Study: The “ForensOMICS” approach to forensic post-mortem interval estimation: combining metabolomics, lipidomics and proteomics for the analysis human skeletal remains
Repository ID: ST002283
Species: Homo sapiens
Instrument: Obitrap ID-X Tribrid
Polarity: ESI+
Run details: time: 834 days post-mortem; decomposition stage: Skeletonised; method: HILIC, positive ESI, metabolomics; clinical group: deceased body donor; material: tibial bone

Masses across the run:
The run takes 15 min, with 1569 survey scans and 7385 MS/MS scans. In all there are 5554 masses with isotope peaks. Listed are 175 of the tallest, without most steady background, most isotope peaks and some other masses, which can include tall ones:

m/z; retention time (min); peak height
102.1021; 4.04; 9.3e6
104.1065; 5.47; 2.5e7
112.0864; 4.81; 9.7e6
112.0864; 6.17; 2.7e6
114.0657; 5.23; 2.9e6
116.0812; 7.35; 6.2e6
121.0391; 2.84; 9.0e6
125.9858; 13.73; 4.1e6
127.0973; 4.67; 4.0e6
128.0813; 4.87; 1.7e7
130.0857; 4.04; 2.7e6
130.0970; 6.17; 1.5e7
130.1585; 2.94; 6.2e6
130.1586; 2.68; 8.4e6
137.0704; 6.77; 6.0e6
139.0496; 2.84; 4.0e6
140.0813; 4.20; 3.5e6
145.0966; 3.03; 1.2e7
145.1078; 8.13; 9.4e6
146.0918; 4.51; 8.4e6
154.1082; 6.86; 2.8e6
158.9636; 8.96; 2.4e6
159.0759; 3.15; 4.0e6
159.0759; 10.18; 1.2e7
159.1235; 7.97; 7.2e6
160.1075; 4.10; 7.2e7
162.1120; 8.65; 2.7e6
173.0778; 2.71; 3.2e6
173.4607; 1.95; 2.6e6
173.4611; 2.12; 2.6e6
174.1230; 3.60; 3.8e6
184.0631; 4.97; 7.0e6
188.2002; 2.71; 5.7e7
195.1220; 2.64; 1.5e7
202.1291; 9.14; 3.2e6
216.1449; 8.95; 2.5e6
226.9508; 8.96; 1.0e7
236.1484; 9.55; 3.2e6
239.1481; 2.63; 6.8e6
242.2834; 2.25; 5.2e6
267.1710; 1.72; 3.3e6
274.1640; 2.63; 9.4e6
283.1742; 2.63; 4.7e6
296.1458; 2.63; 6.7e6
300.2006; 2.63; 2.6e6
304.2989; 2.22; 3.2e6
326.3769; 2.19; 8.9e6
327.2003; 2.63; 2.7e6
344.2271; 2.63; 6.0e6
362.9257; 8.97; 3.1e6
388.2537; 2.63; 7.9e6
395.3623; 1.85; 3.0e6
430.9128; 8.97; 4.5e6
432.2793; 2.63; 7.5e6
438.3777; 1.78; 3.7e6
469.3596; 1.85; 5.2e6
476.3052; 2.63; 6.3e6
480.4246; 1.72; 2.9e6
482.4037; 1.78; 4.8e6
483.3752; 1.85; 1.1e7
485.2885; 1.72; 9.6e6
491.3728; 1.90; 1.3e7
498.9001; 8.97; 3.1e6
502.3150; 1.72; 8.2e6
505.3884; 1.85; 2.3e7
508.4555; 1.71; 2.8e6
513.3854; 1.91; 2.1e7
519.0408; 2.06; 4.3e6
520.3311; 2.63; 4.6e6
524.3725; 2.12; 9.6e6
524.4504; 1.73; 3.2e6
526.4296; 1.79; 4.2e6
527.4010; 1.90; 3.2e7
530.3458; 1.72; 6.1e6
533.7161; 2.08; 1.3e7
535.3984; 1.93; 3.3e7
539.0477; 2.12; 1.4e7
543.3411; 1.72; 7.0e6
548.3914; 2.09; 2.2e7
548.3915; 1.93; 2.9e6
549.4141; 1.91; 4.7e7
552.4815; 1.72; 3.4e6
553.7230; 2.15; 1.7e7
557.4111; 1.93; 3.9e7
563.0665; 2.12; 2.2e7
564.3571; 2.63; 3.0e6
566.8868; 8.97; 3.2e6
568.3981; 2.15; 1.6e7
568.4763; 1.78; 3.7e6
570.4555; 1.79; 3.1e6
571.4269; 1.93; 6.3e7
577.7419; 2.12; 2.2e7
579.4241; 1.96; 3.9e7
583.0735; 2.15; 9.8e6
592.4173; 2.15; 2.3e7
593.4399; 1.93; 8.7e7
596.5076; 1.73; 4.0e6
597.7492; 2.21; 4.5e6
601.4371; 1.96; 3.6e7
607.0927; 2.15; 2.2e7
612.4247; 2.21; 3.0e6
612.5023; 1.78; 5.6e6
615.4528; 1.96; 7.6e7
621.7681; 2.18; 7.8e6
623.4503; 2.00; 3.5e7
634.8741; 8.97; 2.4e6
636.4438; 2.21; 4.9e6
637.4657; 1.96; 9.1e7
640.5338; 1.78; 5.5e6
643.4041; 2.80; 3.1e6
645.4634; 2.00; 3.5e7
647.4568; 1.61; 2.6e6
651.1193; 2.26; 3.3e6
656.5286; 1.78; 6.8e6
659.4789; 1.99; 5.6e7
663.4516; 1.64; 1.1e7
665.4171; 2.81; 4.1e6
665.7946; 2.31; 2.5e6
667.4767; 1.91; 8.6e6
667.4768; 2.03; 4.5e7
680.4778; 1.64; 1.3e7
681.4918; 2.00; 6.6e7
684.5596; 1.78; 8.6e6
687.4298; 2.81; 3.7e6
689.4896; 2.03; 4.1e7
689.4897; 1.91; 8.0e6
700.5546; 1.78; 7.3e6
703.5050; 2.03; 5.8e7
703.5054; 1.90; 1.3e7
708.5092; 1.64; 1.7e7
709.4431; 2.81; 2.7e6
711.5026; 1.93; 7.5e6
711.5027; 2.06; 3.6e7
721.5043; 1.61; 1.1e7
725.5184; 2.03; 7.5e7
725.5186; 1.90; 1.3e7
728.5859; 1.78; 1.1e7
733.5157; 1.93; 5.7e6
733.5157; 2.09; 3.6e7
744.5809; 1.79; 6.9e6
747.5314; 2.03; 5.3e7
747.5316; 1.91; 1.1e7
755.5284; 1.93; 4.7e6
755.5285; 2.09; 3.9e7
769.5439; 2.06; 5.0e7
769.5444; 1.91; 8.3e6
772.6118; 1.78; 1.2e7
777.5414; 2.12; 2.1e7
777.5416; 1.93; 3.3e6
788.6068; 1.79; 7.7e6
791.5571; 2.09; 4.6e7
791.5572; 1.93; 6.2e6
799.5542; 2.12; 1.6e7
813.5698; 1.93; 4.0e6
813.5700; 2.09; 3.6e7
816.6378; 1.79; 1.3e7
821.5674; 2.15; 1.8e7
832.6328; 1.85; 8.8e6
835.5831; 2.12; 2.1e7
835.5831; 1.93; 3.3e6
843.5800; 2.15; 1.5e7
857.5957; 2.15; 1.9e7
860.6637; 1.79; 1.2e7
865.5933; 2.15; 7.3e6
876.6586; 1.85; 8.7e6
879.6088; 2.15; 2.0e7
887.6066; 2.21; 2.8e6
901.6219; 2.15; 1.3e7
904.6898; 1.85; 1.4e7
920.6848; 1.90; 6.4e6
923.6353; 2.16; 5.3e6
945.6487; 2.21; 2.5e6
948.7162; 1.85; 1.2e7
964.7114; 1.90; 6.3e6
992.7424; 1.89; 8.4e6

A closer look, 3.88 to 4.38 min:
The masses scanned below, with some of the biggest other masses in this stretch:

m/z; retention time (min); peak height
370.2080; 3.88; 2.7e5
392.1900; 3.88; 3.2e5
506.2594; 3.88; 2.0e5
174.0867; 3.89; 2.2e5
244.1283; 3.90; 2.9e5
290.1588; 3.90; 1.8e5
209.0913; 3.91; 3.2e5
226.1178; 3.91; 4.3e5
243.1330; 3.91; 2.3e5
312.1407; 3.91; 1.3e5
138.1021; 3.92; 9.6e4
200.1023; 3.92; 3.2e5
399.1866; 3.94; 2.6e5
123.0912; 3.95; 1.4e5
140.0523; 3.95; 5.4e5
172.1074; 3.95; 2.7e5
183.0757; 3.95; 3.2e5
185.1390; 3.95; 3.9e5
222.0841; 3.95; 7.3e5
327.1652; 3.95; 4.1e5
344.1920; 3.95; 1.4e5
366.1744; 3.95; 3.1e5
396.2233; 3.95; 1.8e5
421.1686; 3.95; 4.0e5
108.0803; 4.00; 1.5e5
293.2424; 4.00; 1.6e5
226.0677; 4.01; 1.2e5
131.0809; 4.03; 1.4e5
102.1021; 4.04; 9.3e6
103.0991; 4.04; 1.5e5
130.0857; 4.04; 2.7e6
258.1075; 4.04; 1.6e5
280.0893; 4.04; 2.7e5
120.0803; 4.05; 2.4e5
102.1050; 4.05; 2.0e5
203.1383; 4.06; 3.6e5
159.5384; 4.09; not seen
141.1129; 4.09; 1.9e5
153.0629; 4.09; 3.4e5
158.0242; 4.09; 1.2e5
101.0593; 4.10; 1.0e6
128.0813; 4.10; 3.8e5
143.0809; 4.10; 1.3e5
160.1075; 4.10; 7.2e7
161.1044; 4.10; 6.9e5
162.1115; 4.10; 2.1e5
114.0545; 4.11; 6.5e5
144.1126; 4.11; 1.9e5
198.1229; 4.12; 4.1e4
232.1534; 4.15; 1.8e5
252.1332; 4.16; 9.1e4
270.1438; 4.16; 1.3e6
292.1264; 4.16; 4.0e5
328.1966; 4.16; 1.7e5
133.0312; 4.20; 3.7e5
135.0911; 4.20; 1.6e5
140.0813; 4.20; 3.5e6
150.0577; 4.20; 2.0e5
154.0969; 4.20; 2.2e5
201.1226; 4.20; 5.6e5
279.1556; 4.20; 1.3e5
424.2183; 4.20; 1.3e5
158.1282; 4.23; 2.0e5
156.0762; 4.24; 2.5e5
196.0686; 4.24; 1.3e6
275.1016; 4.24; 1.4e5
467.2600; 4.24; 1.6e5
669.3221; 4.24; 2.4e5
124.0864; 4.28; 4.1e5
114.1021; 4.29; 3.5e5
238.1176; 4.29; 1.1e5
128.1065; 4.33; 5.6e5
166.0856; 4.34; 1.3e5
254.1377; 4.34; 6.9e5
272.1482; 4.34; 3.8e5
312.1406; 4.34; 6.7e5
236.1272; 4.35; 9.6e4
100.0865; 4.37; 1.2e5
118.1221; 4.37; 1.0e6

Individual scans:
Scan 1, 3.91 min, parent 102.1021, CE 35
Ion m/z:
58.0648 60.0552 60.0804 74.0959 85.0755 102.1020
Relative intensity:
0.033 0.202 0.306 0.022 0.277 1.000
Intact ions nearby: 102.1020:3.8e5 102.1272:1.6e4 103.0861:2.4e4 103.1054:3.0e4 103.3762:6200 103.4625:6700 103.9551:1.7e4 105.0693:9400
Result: Fragment formulas: 85.0755 C4H9N2+, 60.0804 C3H10N+, 58.0648 C3H8N+. Tentatively 2-propylguanidine, CCCN=C(N)N (C4H11N3, [M+H]+). Confidence 0.53.
Candidates for C4H11N3 [M+H]+, with the chance of each:
  2-propylguanidine, CCCN=C(N)N (53%)
  not listed (47%)

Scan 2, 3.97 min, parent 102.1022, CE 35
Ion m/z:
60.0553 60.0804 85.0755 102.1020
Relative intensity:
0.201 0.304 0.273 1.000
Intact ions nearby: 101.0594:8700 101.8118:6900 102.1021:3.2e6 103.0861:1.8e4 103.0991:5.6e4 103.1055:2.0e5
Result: Fragments: 85.0755 C4H9N2+, 60.0804 C3H10N+. Tentatively 2-propylguanidine, CCCN=C(N)N (C4H11N3, [M+H]+). Confidence 0.53. Likely class: Organonitrogen compounds.
Candidates for C4H11N3 [M+H]+, with the chance of each:
  2-propylguanidine, CCCN=C(N)N (53%)
  not listed (47%)

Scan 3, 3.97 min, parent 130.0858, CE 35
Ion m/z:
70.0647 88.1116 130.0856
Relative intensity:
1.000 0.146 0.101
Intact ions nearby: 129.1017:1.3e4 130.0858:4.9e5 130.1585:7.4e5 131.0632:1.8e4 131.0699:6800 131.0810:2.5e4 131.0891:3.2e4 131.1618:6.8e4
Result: C6H12NO2+; most likely C6H11NO2 as [M+H]+. No structure assigned. Confidence 0.99.
Candidates for C6H11NO2 [M+H]+, with the chance of each:
  Methyl D-prolinate, COC(=O)C1CCCN1 (34%)
  O=C(O)CC1CCCN1 (12%)
  not listed (54%)

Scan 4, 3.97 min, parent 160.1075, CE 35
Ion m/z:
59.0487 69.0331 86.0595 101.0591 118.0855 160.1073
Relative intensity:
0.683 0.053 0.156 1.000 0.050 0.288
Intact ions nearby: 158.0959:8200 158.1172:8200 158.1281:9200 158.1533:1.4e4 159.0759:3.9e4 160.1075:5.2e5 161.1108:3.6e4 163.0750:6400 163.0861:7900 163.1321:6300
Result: Fragments: 101.0591 C5H9O2+, 86.0595 C4H8NO+, 69.0331 C4H5O+, 59.0487 C3H7O+. C6H14N3O2+; most likely C6H13N3O2 as [M+H]+. No structure assigned. Confidence 1.00.
Candidates for C6H13N3O2 [M+H]+, with the chance of each:
  Guanidinobutyric acid methyl ester, COC(=O)CCCNC(=N)N (49%)
  not listed (51%)

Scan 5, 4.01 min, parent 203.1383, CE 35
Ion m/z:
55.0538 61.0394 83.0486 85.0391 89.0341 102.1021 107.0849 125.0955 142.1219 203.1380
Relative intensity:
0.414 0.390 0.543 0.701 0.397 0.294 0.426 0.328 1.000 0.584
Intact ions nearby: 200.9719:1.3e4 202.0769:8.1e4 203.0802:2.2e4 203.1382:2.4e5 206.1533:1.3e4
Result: Assigned product ions: 142.1219 C8H16NO+, 107.0849 C8H11+, 85.0391 C3H5N2O+, 83.0486 C5H7O+. C9H19N2O3+; most likely C9H18N2O3 as [M+H]+. No structure assigned. Confidence 0.87.

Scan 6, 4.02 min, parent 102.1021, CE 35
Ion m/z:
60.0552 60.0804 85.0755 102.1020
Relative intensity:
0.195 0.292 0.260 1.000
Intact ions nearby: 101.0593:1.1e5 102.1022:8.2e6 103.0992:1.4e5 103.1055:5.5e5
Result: Assigned product ions: 85.0755 C4H9N2+, 60.0804 C3H10N+. Tentatively 2-propylguanidine, CCCN=C(N)N (C4H11N3, [M+H]+). Confidence 0.53.
Candidates for C4H11N3 [M+H]+, with the chance of each:
  2-propylguanidine, CCCN=C(N)N (53%)
  not listed (47%)

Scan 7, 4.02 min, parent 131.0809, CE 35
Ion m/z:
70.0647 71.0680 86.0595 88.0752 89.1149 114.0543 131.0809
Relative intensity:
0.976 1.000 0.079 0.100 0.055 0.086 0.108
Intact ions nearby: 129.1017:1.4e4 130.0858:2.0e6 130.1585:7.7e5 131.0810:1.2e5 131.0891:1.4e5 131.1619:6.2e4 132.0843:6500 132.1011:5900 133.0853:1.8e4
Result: Peaks explained: 114.0543 C5H8NO2+, 88.0752 C4H10NO+, 70.0647 C4H8N+. C5H11N2O2+; most likely C5H10N2O2 as [M+H]+. No structure assigned. The spectrum may be mixed.

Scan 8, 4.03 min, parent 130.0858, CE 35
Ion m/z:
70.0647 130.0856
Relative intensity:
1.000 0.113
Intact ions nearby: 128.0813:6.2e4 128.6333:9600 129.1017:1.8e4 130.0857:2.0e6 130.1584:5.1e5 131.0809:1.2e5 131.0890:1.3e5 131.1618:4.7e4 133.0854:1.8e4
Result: Composition C6H12NO2+; not identified further. Confidence 0.99.
Candidates for C6H11NO2 [M+H]+, with the chance of each:
  O=C(O)CC1CCCN1 (21%)
  Methyl D-prolinate, COC(=O)C1CCCN1 (5%)
  not listed (74%)

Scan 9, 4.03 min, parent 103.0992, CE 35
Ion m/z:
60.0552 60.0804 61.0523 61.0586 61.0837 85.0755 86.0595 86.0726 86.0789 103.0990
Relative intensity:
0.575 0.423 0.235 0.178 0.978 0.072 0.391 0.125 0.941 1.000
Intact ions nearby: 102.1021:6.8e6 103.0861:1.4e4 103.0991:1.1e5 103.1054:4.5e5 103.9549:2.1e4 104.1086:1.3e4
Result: Not annotated. The spectrum may be mixed.

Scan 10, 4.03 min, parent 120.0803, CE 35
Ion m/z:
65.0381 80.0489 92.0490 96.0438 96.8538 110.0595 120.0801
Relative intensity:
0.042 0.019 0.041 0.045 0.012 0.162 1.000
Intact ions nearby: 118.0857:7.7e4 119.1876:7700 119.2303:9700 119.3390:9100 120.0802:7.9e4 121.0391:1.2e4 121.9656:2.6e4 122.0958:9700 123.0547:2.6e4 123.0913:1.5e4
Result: Fragments: 92.0490 C6H6N+, 80.0489 C5H6N+, 65.0381 C5H5+. Composition C8H10N+; not identified further.

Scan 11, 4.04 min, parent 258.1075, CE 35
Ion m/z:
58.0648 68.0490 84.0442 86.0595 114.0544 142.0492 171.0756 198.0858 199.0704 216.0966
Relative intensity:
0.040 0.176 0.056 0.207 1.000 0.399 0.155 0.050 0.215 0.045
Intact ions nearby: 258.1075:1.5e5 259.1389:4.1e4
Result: Assigned ions: 142.0492 C6H8NO3+, 114.0544 C5H8NO2+. C10H16N3O5+; most likely C10H15N3O5 as [M+H]+. No structure assigned. Confidence 0.73.

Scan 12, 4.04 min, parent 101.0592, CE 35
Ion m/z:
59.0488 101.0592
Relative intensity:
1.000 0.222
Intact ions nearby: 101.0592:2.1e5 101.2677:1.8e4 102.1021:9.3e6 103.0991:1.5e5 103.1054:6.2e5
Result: Comes out with scan 4, which has this ion among its fragments, so it may be a piece broken off in the ion source. From this scan alone: C5H9O2+; most likely C5H8O2 as [M+H]+. No structure assigned. Confidence 0.83.
Candidates for C5H8O2 [M+H]+, with the chance of each:
  CCC(=O)C(C)=O (18%)
  Allyl acetate, C=CCOC(C)=O (6%)
  2,2-dimethyl-4-methylidene-1,3-dioxetane, C=C1OC(C)(C)O1 (4%)
  not listed (72%)

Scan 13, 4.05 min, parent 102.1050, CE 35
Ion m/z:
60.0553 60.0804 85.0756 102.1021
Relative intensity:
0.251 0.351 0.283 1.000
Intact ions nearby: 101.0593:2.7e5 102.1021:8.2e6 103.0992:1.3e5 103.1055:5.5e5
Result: Unknown.

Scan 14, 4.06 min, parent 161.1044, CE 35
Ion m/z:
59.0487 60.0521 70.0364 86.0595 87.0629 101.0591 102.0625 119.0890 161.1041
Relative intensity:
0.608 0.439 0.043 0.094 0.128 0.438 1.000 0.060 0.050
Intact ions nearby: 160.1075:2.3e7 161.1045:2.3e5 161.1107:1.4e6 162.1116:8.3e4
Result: Not annotated. The spectrum may be mixed.

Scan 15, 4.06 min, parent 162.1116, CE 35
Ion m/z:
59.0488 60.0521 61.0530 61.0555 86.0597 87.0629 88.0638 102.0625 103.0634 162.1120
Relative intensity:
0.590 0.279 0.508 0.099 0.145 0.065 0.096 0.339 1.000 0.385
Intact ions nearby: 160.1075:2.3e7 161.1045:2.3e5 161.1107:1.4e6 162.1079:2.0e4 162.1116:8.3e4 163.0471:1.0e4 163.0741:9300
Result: Ion formula probably C7H16NO3+. May be an in-source fragment.

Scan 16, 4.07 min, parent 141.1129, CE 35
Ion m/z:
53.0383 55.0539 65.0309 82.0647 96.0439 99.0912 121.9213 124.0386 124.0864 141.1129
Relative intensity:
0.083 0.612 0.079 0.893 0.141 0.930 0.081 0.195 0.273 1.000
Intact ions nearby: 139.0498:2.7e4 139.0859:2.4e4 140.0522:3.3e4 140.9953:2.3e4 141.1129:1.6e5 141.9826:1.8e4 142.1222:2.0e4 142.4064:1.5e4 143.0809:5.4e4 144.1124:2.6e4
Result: Assigned product ions: 99.0912 C5H11N2+, 82.0647 C5H8N+. Tentatively 2-(4-cyanobutyl)guanidine, N#CCCCCN=C(N)N (C6H12N4, [M+H]+). Confidence 0.66.
Candidates for C6H12N4 [M+H]+, with the chance of each:
  2-(4-cyanobutyl)guanidine, N#CCCCCN=C(N)N (66%)
  not listed (34%)

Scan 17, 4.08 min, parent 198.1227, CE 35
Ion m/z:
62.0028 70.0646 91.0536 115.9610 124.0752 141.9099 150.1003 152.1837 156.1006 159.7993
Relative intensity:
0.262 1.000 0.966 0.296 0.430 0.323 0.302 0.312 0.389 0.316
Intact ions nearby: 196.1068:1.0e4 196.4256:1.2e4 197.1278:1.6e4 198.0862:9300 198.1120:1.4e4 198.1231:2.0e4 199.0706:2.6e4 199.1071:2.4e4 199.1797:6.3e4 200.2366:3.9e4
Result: Assigned ions: 156.1006 C8H14NO2+, 124.0752 C7H10NO+, 91.0536 C7H7+, 70.0646 C4H8N+, 62.0028 C4N+. Ion formula probably C9H16N3O2+. Confidence 0.52. The spectrum may be mixed.

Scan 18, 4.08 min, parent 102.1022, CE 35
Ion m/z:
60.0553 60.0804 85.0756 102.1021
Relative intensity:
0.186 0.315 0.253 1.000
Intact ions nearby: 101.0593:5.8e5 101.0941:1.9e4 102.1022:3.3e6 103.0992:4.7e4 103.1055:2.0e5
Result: Assigned product ions: 85.0756 C4H9N2+, 60.0804 C3H10N+. Tentatively 2-propylguanidine, CCCN=C(N)N (C4H11N3, [M+H]+). Confidence 0.53. Likely class: Organonitrogen compounds.
Candidates for C4H11N3 [M+H]+, with the chance of each:
  2-propylguanidine, CCCN=C(N)N (53%)
  not listed (47%)

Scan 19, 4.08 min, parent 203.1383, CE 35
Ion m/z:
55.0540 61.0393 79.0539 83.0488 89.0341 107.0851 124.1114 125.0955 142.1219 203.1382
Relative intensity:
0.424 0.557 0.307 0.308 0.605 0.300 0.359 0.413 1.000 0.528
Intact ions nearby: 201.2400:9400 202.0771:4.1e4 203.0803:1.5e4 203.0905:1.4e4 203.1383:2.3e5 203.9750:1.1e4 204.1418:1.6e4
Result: Fragment formulas: 142.1219 C8H16NO+, 89.0341 C2H5N2O2+. C9H19N2O3+; most likely C9H18N2O3 as [M+H]+. No structure assigned. Confidence 0.90.

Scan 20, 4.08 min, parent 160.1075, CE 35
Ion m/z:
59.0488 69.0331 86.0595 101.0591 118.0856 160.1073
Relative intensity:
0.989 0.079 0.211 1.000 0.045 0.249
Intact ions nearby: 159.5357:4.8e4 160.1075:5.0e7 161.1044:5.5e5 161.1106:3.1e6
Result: Composition C6H14N3O2+; not identified further. Confidence 1.00.

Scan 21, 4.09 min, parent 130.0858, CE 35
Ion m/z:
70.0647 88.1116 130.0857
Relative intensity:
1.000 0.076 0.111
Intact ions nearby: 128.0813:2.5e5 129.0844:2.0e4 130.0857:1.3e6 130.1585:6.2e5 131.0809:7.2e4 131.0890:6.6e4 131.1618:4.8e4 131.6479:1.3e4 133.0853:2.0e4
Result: C6H12NO2+; most likely C6H11NO2 as [M+H]+. No structure assigned. Confidence 0.72.
Candidates for C6H11NO2 [M+H]+, with the chance of each:
  O=C(O)CC1CCCN1 (19%)
  Methyl D-prolinate, COC(=O)C1CCCN1 (6%)
  not listed (75%)

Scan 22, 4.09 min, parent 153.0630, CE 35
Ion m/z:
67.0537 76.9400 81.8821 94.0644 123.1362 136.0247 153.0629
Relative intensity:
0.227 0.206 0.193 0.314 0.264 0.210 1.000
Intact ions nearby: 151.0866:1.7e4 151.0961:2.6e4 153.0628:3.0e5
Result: Composition C5H10N2NaO2+; not identified further. This ion alone may not settle the call.

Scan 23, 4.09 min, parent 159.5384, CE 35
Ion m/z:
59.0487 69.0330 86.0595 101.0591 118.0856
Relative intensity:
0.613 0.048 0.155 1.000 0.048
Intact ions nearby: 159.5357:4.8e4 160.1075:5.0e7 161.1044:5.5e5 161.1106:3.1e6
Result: No confident match or formula. The spectrum may be mixed.

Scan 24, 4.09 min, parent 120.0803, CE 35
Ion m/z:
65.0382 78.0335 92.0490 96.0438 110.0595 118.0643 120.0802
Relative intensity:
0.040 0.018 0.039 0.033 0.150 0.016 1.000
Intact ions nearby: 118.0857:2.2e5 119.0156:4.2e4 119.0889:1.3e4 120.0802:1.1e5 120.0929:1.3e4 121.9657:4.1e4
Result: Assigned product ions: 92.0490 C6H6N+, 78.0335 C5H4N+, 65.0382 C5H5+. Composition C8H10N+; not identified further.

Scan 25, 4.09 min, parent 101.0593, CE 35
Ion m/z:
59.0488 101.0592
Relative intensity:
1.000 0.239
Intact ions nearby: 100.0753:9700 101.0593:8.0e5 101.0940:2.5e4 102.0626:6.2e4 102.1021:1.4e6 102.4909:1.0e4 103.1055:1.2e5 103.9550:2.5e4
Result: Appears at about the same time as scan 4, whose fragments include this mass, so it may be a piece broken off in the ion source. Going by this scan only: Composition C5H9O2+; not identified further. May be an in-source fragment. Confidence 0.98.

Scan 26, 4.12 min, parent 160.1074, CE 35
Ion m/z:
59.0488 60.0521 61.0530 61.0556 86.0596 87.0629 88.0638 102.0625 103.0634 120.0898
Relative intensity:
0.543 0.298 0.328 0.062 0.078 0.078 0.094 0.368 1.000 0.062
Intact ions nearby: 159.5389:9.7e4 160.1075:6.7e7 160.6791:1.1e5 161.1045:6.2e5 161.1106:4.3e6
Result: Assigned ions: 86.0596 C4H8NO+, 59.0488 C3H7O+. C6H14N3O2+; most likely C6H13N3O2 as [M+H]+. No structure assigned.

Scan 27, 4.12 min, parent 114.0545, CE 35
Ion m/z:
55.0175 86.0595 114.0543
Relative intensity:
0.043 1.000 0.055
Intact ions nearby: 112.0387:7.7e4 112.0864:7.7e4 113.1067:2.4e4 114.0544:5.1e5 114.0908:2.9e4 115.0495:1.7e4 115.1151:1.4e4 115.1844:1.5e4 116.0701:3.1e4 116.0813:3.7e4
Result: Fragment formulas: 86.0595 C4H8NO+, 55.0175 C3H3O+. Composition C5H8NO2+; not identified further. Confidence 1.00.
Candidates, with the chance of each:
  5-aminolevulinic acid, NCC(=O)CCC(=O)O as [M+H-H2O]+ (14%)
  N=C1CCCC(=O)O1 as [M+H]+ (in silico) (8%)
  Glutarimide, O=C1CCCC(=O)N1 as [M+H]+ (7%)
  not listed (71%)

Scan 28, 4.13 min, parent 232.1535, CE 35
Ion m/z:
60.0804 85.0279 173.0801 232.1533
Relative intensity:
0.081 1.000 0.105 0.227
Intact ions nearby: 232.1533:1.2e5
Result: Assigned ions: 173.0801 C8H13O4+, 85.0279 C4H5O2+, 60.0804 C3H10N+. [M+H]+ of CAR 4:0, C11H21NO4 (rule-based lipid annotation).

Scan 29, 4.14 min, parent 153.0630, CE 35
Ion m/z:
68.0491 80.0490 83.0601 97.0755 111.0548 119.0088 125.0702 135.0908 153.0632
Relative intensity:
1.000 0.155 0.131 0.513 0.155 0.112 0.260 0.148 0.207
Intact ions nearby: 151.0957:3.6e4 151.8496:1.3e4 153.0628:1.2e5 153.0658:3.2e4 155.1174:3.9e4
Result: Composition C5H10N2NaO2+; not identified further. This ion alone may not settle the call. Confidence 0.95.

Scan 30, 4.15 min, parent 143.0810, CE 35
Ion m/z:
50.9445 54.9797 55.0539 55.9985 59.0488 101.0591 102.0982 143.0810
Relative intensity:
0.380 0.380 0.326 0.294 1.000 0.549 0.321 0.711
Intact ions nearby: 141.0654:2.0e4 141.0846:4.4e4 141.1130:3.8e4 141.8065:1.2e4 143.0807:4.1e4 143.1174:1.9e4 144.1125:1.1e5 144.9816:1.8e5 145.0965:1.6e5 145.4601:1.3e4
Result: Peaks explained: 101.0591 C5H9O2+, 59.0488 C3H7O+, 55.0539 C4H7+. C6H11N2O2+; most likely C6H10N2O2 as [M+H]+. No structure assigned. Confidence 0.70.

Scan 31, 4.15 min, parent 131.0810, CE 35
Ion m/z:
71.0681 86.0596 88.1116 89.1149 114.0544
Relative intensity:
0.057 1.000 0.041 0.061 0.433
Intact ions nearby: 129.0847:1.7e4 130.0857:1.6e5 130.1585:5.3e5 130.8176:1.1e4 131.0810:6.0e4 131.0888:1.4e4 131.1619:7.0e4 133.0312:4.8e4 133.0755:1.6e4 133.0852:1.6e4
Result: Fragments: 114.0544 C5H8NO2+, 86.0596 C4H8NO+. C5H11N2O2+; most likely C5H10N2O2 as [M+H]+. No structure assigned. Confidence 0.85. The spectrum may be mixed.

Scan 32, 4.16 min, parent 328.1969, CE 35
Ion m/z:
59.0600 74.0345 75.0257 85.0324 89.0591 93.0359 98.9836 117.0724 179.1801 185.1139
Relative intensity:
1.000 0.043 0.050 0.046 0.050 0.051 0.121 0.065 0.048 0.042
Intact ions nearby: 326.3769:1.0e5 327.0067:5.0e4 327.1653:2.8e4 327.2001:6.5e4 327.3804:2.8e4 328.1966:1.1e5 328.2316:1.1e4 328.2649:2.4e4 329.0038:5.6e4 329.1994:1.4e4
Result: Ion formula probably C14H26N5O4+. This ion alone may not settle the call. Confidence 0.77.

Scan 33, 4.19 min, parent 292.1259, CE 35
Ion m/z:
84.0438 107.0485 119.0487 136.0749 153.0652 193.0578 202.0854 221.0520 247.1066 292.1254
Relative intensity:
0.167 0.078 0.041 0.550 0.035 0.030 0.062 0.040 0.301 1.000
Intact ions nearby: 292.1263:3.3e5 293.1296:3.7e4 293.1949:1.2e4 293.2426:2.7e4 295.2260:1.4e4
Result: C12H19N3NaO4+; most likely C12H19N3O4 as [M+Na]+. No structure assigned. Confidence 0.91. Likely class: Carboxylic acids and derivatives. This ion alone may not settle the call.

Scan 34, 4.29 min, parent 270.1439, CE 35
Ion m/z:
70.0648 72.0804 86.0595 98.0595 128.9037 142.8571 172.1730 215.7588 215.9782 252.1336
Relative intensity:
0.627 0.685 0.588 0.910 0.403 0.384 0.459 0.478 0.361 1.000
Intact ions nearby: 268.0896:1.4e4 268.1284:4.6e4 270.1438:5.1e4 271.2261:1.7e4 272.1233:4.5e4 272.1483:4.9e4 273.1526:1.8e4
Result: Comes out with scan 33, and together they fit one molecule, C12H19N3O4, as [M+Na]+ there and [M+H]+ here. So this ion is probably C12H20N3O4+.
Candidates for C12H19N3O4 [M+H]+, with the chance of each:
  Pro-Pro-Gly, O=C(O)CNC(=O)C1CCCN1C(=O)C1CCCN1 (42%)
  not listed (58%)

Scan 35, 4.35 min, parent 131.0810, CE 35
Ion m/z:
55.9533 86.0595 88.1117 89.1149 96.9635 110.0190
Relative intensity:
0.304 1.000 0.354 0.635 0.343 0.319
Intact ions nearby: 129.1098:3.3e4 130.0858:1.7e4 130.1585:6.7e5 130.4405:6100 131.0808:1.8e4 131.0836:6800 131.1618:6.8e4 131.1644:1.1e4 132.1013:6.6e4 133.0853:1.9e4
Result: C5H11N2O2+; most likely C5H10N2O2 as [M+H]+. No structure assigned. The spectrum may be mixed.

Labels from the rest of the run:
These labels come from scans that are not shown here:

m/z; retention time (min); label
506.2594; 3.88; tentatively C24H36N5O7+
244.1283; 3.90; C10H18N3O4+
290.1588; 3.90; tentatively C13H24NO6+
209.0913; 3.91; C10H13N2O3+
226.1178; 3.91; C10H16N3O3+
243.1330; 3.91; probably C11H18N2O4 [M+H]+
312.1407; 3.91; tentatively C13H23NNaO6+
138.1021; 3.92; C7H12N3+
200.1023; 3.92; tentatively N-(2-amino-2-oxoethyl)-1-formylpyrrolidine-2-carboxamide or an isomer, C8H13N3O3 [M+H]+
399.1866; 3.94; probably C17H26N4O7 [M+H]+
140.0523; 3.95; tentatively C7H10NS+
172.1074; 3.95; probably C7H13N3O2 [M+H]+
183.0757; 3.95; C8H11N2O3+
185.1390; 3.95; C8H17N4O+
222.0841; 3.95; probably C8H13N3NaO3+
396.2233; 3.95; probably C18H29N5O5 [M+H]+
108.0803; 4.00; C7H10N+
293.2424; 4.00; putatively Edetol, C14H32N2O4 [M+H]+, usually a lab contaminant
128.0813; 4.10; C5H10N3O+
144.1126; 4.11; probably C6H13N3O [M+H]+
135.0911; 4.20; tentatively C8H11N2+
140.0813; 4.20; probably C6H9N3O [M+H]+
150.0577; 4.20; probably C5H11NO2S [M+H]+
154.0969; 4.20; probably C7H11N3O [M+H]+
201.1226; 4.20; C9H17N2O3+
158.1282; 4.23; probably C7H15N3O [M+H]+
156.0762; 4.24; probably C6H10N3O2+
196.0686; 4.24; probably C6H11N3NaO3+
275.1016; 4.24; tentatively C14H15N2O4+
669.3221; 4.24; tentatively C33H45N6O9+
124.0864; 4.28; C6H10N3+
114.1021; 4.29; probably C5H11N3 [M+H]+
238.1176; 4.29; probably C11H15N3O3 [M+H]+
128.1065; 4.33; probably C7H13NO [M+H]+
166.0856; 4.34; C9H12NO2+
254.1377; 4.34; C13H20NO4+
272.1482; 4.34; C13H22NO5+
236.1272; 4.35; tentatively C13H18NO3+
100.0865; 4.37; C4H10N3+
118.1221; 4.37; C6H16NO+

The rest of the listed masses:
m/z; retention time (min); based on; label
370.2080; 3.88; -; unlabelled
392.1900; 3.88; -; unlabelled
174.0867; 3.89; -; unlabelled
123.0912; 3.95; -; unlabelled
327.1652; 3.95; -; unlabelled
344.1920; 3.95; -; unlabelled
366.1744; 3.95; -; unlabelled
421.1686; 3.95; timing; probably [M+Na]+ of the molecule that gives 399.1866 (C17H26N4O7)
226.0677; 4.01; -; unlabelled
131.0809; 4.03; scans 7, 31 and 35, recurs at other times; probably C5H10N2O2 [M+H]+ (the spectrum may be mixed) (perhaps background, or a peak's tail)
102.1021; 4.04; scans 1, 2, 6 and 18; tentatively 2-propylguanidine, C4H11N3 [M+H]+
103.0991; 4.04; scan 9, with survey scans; probably an isotope peak of 102.1021
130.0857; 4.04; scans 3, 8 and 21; probably C6H11NO2 [M+H]+
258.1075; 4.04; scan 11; probably C10H15N3O5 [M+H]+
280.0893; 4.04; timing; probably [M+Na]+ of the molecule that gives 258.1075 (C10H15N3O5)
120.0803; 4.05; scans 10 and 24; probably C8H10N+
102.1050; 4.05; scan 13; unlabelled
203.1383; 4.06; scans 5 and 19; probably C9H18N2O3 [M+H]+
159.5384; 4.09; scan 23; unlabelled
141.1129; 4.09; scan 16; tentatively 2-(4-cyanobutyl)guanidine, C6H12N4 [M+H]+
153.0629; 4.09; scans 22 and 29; probably C5H10N2NaO2+
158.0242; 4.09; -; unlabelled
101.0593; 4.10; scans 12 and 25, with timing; C5H9O2+, probably an in-source fragment of the molecule that gives 160.1075 (C6H13N3O2)
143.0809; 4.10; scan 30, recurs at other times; probably C6H10N2O2 [M+H]+ (perhaps background, or a peak's tail)
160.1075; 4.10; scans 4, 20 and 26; probably C6H13N3O2 [M+H]+
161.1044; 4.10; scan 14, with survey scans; probably an isotope peak of 160.1075
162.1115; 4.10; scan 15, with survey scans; probably an isotope peak of 160.1075, and not the ion that its scan alone suggests
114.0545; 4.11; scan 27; C5H8NO2+
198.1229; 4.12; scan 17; tentatively C9H16N3O2+ (the spectrum may be mixed)
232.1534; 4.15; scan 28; CAR 4:0, C11H21NO4 [M+H]+
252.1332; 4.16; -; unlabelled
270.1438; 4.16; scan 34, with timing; probably [M+H]+ of the molecule that gives 292.1264 (C12H19N3O4)
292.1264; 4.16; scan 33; probably C12H19N3O4 [M+Na]+
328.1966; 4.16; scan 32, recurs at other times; tentatively C14H26N5O4+ (perhaps background, or a peak's tail)
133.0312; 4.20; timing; probably [M+H-NH3]+ of the molecule that gives 150.0577 (C5H11NO2S)
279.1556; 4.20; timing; probably [2M+H]+ of the molecule that gives 140.0813 (C6H9N3O)
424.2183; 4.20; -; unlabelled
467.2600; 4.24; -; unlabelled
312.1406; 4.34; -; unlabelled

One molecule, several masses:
- At 3.94 min, 2 masses probably come from one molecule, C17H26N4O7: 399.1866 [M+H]+ and 421.1686 [M+Na]+.
- At 4.04 min, 2 masses probably come from one molecule, C10H15N3O5: 258.1075 [M+H]+ and 280.0893 [M+Na]+.
- At 4.10 min, 2 masses probably come from one molecule, C6H13N3O2: 160.1075 [M+H]+ and 101.0593 fragment.
- At 4.16 min, 2 masses probably come from one molecule, C12H19N3O4: 292.1264 [M+Na]+ and 270.1438 [M+H]+.
- At 4.20 min, 2 masses probably come from one molecule, C6H9N3O: 140.0813 [M+H]+ and 279.1556 [2M+H]+.
- At 4.20 min, 2 masses probably come from one molecule, C5H11NO2S: 150.0577 [M+H]+ and 133.0312 [M+H-NH3]+.